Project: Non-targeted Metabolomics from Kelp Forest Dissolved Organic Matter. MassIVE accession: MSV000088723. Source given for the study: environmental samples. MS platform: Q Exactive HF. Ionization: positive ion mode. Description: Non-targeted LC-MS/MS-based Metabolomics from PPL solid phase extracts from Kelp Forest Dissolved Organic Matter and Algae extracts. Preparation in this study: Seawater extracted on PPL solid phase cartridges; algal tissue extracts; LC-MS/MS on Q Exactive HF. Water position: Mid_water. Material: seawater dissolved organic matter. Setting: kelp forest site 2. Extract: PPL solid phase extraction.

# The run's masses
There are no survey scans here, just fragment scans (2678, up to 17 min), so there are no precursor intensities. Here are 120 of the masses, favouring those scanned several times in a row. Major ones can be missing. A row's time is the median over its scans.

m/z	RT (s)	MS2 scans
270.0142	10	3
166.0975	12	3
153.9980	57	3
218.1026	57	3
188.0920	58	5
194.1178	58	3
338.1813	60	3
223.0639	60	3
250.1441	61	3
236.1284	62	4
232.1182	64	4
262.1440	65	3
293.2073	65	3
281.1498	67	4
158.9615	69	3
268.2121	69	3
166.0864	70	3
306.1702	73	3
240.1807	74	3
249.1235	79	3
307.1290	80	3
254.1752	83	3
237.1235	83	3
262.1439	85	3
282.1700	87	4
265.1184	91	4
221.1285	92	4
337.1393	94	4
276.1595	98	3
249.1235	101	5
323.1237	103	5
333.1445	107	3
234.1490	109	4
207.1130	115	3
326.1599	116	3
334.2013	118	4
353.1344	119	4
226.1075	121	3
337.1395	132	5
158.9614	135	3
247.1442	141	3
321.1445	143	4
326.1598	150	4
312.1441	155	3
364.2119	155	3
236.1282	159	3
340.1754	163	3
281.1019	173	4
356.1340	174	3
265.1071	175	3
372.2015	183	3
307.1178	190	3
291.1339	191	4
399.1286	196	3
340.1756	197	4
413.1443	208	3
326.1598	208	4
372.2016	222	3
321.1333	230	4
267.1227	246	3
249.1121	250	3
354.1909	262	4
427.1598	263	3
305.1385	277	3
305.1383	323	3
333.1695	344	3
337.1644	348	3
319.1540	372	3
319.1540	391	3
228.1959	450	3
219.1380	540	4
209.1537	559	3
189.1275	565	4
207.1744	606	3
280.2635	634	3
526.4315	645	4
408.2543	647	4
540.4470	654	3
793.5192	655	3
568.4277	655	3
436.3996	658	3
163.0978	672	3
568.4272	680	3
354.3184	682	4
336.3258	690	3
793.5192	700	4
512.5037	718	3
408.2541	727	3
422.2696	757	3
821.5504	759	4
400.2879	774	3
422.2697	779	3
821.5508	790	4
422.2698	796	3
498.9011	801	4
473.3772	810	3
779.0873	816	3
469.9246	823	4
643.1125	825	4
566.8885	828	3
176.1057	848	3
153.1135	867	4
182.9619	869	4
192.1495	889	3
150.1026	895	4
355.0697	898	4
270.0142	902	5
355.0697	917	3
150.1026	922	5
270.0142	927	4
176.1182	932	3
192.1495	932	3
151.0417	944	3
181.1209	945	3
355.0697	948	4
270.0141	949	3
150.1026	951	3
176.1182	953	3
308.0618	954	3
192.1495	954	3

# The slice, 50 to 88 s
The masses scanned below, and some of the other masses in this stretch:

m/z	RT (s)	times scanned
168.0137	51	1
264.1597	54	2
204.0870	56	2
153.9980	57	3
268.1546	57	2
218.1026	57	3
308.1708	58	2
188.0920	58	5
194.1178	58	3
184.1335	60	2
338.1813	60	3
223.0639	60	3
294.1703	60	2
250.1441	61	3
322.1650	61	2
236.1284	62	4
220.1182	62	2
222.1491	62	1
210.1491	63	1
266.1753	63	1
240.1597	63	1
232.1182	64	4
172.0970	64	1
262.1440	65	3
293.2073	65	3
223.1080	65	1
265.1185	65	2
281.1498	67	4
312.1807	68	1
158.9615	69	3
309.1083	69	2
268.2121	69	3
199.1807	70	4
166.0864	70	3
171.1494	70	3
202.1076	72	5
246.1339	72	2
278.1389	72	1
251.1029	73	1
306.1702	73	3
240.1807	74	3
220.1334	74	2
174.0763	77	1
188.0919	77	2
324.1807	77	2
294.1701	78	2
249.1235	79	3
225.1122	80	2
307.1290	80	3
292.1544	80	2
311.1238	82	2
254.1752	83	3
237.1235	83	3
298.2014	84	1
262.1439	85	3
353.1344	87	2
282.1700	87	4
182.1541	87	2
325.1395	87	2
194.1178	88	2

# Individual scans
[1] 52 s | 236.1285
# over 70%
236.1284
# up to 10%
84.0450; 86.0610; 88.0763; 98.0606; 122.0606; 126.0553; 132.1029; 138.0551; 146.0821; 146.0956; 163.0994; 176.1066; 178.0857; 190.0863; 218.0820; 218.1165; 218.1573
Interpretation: Ion formula probably C13H18NO3+.
Fragment ions:
236.1284 C13H18NO3+ (precursor)
190.0863 C11H12NO2+ (C2H6O lost)
178.0857 C10H12NO2+ (C3H6O lost)
176.1066 C11H14NO+ (C2H4O2 lost)
163.0994 C10H13NO+•
146.0821 C6H12NO3+ (C7H6 lost)
138.0551 C7H8NO2+ (C6H10O lost)
132.1029 C6H14NO2+
126.0553 C6H8NO2+
122.0606 C7H8NO+
98.0606 C5H8NO+
88.0763 C4H10NO+
86.0610 C4H8NO+
84.0450 C4H6NO+

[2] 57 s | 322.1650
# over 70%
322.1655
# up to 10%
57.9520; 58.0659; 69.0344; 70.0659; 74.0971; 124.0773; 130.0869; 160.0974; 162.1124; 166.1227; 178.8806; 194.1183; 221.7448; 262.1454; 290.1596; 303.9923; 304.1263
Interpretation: Ion formula probably C17H24NO5+. A better scan would help confirm this.
Fragment ions:
322.1655 C17H24NO5+ (precursor)
262.1454 C15H20NO3+ (C2H4O2 lost)
194.1183 C11H16NO2+
166.1227 C10H16NO+
162.1124 C7H16NO3+
160.0974 C7H14NO3+
130.0869 C6H12NO2+
74.0971 C4H12N+
70.0659 C4H8N+
69.0344 C4H5O+
58.0659 C3H8N+

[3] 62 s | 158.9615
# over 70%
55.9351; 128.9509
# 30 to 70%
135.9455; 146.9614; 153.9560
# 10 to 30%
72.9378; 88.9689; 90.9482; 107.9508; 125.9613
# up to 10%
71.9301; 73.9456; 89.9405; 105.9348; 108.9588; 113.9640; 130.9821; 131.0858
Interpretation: Likely salt cluster ion.

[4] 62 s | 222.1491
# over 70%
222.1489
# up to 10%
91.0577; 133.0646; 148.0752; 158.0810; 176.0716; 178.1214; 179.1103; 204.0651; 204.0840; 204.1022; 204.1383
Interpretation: Composition C13H20NO2+; not identified further.

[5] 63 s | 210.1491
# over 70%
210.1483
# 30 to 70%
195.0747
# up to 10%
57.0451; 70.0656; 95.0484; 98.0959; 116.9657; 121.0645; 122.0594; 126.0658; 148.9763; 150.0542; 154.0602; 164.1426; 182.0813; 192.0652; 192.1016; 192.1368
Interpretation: Ion formula probably C12H20NO2+.

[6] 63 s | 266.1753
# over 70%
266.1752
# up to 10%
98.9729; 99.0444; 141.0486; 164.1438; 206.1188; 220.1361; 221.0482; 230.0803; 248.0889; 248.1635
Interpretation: C15H24NO3+; most likely C15H23NO3 as [M+H]+. No structure assigned.

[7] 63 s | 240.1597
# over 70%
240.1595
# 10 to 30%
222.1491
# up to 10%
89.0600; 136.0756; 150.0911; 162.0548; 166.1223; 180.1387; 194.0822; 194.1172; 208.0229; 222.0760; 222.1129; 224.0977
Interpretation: Ion formula probably C13H22NO3+.
Fragment ions:
240.1595 C13H22NO3+ (precursor)
222.1491 C13H20NO2+ (H2O lost)
194.1172 C11H16NO2+ (C2H6O lost)
180.1387 C11H18NO+ (C2H4O2 lost)
166.1223 C10H16NO+ (C3H6O2 lost)
150.0911 C9H12NO+ (C4H10O2 lost)
136.0756 C8H10NO+

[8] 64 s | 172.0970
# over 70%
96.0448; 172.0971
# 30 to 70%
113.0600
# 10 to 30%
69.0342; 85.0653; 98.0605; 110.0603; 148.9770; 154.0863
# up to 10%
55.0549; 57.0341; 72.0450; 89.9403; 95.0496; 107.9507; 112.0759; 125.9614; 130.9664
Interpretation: Composition C8H14NO3+; not identified further.
Fragment ions:
172.0971 C8H14NO3+ (precursor)
154.0863 C8H12NO2+ (H2O lost)
113.0600 C6H9O2+ (C2H5NO lost)
112.0759 C6H10NO+ (C2H4O2 lost)
110.0603 C6H8NO+ (C2H6O2 lost)
98.0605 C5H8NO+ (C3H6O2 lost)
96.0448 C5H6NO+ (C3H8O2 lost)
95.0496 C6H7O+ (C2H7NO2 lost)
85.0653 C5H9O+ (C3H5NO2 lost)
72.0450 C3H6NO+
69.0342 C4H5O+
57.0341 C3H5O+
55.0549 C4H7+

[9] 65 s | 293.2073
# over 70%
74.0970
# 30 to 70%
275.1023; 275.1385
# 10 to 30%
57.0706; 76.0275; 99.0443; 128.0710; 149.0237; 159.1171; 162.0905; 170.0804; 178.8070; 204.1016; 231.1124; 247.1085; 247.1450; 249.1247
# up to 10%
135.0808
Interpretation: Ion formula probably C13H29N2O5+. This ion alone may not settle the call.

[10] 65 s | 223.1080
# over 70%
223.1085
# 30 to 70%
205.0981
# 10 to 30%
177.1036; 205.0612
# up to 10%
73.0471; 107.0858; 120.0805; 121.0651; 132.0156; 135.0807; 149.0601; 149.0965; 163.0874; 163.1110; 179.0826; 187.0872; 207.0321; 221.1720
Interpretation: C11H15N2O3+; most likely C11H14N2O3 as [M+H]+. No structure assigned.
Fragment ions:
223.1085 C11H15N2O3+ (precursor)
205.0981 C11H13N2O2+ (H2O lost)
187.0872 C11H11N2O+ (2 H2O lost)
179.0826 C9H11N2O2+ (C2H4O lost)
177.1036 C10H13N2O+ (CH2O2 lost)
163.0874 C9H11N2O+ (C2H4O2 lost)
149.0965 C10H13O+ (CH2N2O2 lost)
149.0601 C9H9O2+ (C2H6N2O lost)
135.0807 C9H11O+ (C2H4N2O2 lost)
121.0651 C8H9O+
120.0805 C8H10N+
107.0858 C8H11+

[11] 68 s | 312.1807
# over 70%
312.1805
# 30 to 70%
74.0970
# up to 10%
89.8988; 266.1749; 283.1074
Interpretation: Ion formula probably C16H26NO5+.
Fragment ions:
312.1805 C16H26NO5+ (precursor)
266.1749 C15H24NO3+ (CH2O2 lost)
74.0970 C4H12N+

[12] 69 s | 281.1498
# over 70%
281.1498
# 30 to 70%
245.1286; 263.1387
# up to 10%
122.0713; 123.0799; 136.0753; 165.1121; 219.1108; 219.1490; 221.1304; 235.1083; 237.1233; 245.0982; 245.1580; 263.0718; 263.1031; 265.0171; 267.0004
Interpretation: Composition C14H21N2O4+; not identified further.
Fragment ions:
281.1498 C14H21N2O4+ (precursor)
263.1387 C14H19N2O3+ (H2O lost)
245.1286 C14H17N2O2+ (2 H2O lost)
235.1083 C12H15N2O3+ (C2H6O lost)
123.0799 C8H11O+

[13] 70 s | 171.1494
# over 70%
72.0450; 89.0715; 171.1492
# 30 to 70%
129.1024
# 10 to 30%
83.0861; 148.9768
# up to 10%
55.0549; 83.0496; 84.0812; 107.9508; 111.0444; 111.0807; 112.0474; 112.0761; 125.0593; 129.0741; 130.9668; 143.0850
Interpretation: C9H19N2O+; most likely C9H18N2O as [M+H]+. No structure assigned.
Structure candidates for C9H18N2O [M+H]+, most likely first:
3-Cyclohexyl-1,1-dimethylurea, CN(C)C(=O)NC1CCCCC1 13%
not listed 87%
Fragment ions:
171.1492 C9H19N2O+ (precursor)
129.1024 C6H13N2O+ (C3H6 lost)
89.0715 C3H9N2O+ (C6H10 lost)
83.0861 C6H11+ (C3H8N2O lost)
83.0496 C5H7O+ (C4H12N2 lost)
72.0450 C3H6NO+ (C6H13N lost)
55.0549 C4H7+

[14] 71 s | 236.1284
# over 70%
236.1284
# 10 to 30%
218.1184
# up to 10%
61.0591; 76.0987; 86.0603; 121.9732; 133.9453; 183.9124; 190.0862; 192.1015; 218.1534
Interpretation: Composition C13H18NO3+; not identified further.
Fragment ions:
236.1284 C13H18NO3+ (precursor)
218.1184 C13H16NO2+ (H2O lost)
192.1015 C11H14NO2+ (C2H4O lost)
190.0862 C11H12NO2+ (C2H6O lost)
86.0603 C4H8NO+

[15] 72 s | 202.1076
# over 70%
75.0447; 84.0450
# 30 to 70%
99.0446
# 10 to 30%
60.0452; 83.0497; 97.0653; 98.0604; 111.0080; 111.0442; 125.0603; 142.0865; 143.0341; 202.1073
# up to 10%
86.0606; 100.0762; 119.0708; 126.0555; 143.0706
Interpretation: Composition C9H16NO4+; not identified further.
Fragment ions:
202.1073 C9H16NO4+ (precursor)
143.0706 C7H11O3+ (C2H5NO lost)
143.0341 C6H7O4+ (C3H9N lost)
142.0865 C7H12NO2+ (C2H4O2 lost)
126.0555 C6H8NO2+ (C3H8O2 lost)
125.0603 C7H9O2+ (C2H7NO2 lost)
119.0708 C5H11O3+ (C4H5NO lost)
111.0442 C6H7O2+ (C3H9NO2 lost)
111.0080 C5H3O3+
100.0762 C5H10NO+
99.0446 C5H7O2+
98.0604 C5H8NO+
97.0653 C6H9O+
86.0606 C4H8NO+
84.0450 C4H6NO+
83.0497 C5H7O+
75.0447 C3H7O2+
60.0452 C2H6NO+

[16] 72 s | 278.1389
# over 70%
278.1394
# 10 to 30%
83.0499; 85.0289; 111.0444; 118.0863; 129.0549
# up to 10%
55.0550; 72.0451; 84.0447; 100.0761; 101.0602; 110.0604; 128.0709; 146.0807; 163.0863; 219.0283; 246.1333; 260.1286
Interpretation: Composition C15H20NO4+; not identified further.
Fragment ions:
278.1394 C15H20NO4+ (precursor)
260.1286 C15H18NO3+ (H2O lost)
146.0807 C6H12NO3+
129.0549 C6H9O3+
128.0709 C6H10NO2+
118.0863 C5H12NO2+
111.0444 C6H7O2+
110.0604 C6H8NO+
101.0602 C5H9O2+
100.0761 C5H10NO+
85.0289 C4H5O2+
84.0447 C4H6NO+
83.0499 C5H7O+
72.0451 C3H6NO+
55.0550 C4H7+

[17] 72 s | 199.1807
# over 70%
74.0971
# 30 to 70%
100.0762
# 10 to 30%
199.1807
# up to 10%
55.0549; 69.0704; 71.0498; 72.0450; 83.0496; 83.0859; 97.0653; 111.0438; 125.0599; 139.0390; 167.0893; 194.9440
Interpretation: C11H23N2O+; most likely C11H22N2O as [M+H]+. No structure assigned.
Structure candidates for C11H22N2O [M+H]+, most likely first:
3-cyclohexyl-1,1-diethylurea, CCN(CC)C(=O)NC1CCCCC1 20%
not listed 80%
Fragment ions:
199.1807 C11H23N2O+ (precursor)
100.0762 C5H10NO+ (C6H13N lost)
83.0859 C6H11+
74.0971 C4H12N+
72.0450 C3H6NO+
55.0549 C4H7+

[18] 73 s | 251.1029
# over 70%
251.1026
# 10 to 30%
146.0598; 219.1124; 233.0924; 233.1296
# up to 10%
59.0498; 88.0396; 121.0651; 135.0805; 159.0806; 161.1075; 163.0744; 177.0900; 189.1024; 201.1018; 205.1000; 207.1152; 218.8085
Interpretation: Composition C12H15N2O4+; not identified further.
Fragment ions:
251.1026 C12H15N2O4+ (precursor)
233.0924 C12H13N2O3+ (H2O lost)
189.1024 C11H13N2O+ (CH2O3 lost)
161.1075 C10H13N2+ (C2H2O4 lost)
159.0806 C11H11O+ (CH4N2O3 lost)
146.0598 C9H8NO+
135.0805 C9H11O+
121.0651 C8H9O+
88.0396 C3H6NO2+
59.0498 C3H7O+

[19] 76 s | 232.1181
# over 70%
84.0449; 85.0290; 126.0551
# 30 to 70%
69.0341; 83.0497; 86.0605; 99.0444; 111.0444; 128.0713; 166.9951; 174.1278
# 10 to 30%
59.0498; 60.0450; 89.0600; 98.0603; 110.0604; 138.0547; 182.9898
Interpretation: Composition C10H18NO5+; not identified further.
Fragment ions:
138.0547 C7H8NO2+
128.0713 C6H10NO2+
126.0551 C6H8NO2+
111.0444 C6H7O2+
110.0604 C6H8NO+
99.0444 C5H7O2+
98.0603 C5H8NO+
89.0600 C4H9O2+
86.0605 C4H8NO+
85.0290 C4H5O2+
84.0449 C4H6NO+
83.0497 C5H7O+
69.0341 C4H5O+
60.0450 C2H6NO+
59.0498 C3H7O+

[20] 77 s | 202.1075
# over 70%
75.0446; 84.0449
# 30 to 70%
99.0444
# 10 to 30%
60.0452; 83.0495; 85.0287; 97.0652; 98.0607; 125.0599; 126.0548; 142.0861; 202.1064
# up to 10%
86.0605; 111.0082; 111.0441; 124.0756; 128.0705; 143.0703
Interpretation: Composition C9H16NO4+; not identified further.
Fragment ions:
202.1064 C9H16NO4+ (precursor)
143.0703 C7H11O3+ (C2H5NO lost)
142.0861 C7H12NO2+ (C2H4O2 lost)
128.0705 C6H10NO2+ (C3H6O2 lost)
126.0548 C6H8NO2+ (C3H8O2 lost)
125.0599 C7H9O2+ (C2H7NO2 lost)
124.0756 C7H10NO+ (C2H6O3 lost)
111.0441 C6H7O2+ (C3H9NO2 lost)
111.0082 C5H3O3+
99.0444 C5H7O2+
98.0607 C5H8NO+
97.0652 C6H9O+
86.0605 C4H8NO+
85.0287 C4H5O2+
84.0449 C4H6NO+
83.0495 C5H7O+
75.0446 C3H7O2+
60.0452 C2H6NO+

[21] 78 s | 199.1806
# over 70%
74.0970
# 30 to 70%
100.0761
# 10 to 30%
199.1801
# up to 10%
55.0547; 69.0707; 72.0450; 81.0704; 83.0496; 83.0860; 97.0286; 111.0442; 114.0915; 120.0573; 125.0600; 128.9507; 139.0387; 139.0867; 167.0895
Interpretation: C11H23N2O+; most likely C11H22N2O as [M+H]+. No structure assigned. Likely class: Organic carbonic acids and derivatives.
Structure candidates for C11H22N2O [M+H]+, most likely first:
3-cyclohexyl-1,1-diethylurea, CCN(CC)C(=O)NC1CCCCC1 20%
not listed 80%
Fragment ions:
199.1801 C11H23N2O+ (precursor)
100.0761 C5H10NO+ (C6H13N lost)
83.0860 C6H11+
74.0970 C4H12N+
72.0450 C3H6NO+
69.0707 C5H9+
55.0547 C4H7+

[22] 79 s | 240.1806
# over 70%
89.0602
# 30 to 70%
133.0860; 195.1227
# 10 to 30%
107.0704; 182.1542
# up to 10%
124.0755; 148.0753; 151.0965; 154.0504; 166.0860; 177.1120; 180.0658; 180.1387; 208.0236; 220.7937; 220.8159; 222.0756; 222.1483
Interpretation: Ion formula probably C10H26NO5+.
Structure candidates for C10H22O5 [M+NH4]+, most likely first:
3,6,9,12-Tetraoxatetradecan-1-ol, CCOCCOCCOCCOCCO 23%
not listed 77%
Fragment ions:
195.1227 C8H19O5+ (C2H7N lost)
177.1120 C8H17O4+
151.0965 C6H15O4+ (C4H11NO lost)
107.0704 C4H11O3+
89.0602 C4H9O2+

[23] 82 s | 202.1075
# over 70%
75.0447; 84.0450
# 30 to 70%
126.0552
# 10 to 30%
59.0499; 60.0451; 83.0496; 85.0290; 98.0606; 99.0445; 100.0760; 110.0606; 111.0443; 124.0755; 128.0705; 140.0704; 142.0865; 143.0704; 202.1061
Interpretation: Composition C9H16NO4+; not identified further.
Fragment ions:
202.1061 C9H16NO4+ (precursor)
143.0704 C7H11O3+ (C2H5NO lost)
142.0865 C7H12NO2+ (C2H4O2 lost)
140.0704 C7H10NO2+ (C2H6O2 lost)
128.0705 C6H10NO2+ (C3H6O2 lost)
126.0552 C6H8NO2+ (C3H8O2 lost)
124.0755 C7H10NO+ (C2H6O3 lost)
111.0443 C6H7O2+ (C3H9NO2 lost)
110.0606 C6H8NO+ (C3H8O3 lost)
100.0760 C5H10NO+
99.0445 C5H7O2+
98.0606 C5H8NO+
85.0290 C4H5O2+
84.0450 C4H6NO+
83.0496 C5H7O+
75.0447 C3H7O2+
60.0451 C2H6NO+
59.0499 C3H7O+

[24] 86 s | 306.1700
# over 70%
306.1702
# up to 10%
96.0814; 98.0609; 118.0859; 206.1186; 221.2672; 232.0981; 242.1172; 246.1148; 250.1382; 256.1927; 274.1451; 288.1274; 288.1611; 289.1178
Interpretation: Ion formula probably C17H24NO4+.
Structure candidates for C17H23NO4 [M+H]+, most likely first:
Lunacridine, COc1c(CC(O)C(C)C)c(=O)n(C)c2c(OC)cccc12 17%
not listed 83%
Fragment ions:
306.1702 C17H24NO4+ (precursor)
288.1611 C17H22NO3+ (H2O lost)
274.1451 C16H20NO3+ (CH4O lost)
242.1172 C15H16NO2+
232.0981 C13H14NO3+ (C4H10O lost)
206.1186 C12H16NO2+
118.0859 C5H12NO2+
98.0609 C5H8NO+
96.0814 C6H10N+

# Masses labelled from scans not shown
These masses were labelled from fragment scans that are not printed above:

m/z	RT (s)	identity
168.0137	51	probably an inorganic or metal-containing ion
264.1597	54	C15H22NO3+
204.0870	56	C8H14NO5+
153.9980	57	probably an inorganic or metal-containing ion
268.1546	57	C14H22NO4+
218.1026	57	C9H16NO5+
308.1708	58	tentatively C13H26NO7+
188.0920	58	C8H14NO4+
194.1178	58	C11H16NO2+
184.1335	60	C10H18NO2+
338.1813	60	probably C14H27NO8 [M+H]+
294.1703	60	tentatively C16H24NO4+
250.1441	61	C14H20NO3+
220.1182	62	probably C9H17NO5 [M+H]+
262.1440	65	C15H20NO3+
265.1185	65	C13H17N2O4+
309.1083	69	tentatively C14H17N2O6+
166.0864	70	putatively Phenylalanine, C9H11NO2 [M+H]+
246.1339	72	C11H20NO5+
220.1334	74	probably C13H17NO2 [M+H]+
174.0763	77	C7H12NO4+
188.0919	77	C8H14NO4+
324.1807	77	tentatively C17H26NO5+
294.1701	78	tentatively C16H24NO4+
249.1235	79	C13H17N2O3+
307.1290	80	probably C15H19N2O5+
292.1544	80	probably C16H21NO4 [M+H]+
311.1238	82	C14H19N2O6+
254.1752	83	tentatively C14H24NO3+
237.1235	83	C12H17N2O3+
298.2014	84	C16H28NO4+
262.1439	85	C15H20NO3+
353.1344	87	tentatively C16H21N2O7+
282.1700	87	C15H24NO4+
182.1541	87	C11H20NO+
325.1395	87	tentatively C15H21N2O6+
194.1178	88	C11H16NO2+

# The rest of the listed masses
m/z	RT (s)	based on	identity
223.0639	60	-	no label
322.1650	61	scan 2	tentatively C17H24NO5+
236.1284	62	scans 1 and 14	tentatively C13H18NO3+
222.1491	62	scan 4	probably C13H20NO2+
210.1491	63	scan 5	tentatively C12H20NO2+
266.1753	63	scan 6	probably C15H23NO3 [M+H]+
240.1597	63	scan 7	tentatively C13H22NO3+
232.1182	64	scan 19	C10H18NO5+
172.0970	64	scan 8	C8H14NO3+
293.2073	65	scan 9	tentatively C13H29N2O5+
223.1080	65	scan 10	probably C11H14N2O3 [M+H]+
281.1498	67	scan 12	C14H21N2O4+
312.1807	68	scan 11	tentatively C16H26NO5+
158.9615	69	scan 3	probably a salt cluster ion
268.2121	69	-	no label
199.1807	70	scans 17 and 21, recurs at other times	probably C11H22N2O [M+H]+ (perhaps background, or a peak's tail)
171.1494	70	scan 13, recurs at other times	probably C9H18N2O [M+H]+ (perhaps background, or a peak's tail)
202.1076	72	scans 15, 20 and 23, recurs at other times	C9H16NO4+ (perhaps background, or a peak's tail)
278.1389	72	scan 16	C15H20NO4+
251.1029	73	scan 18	C12H15N2O4+
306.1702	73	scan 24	tentatively C17H24NO4+
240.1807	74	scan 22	tentatively C10H26NO5+, in a PEG-type series, so probably a contaminant
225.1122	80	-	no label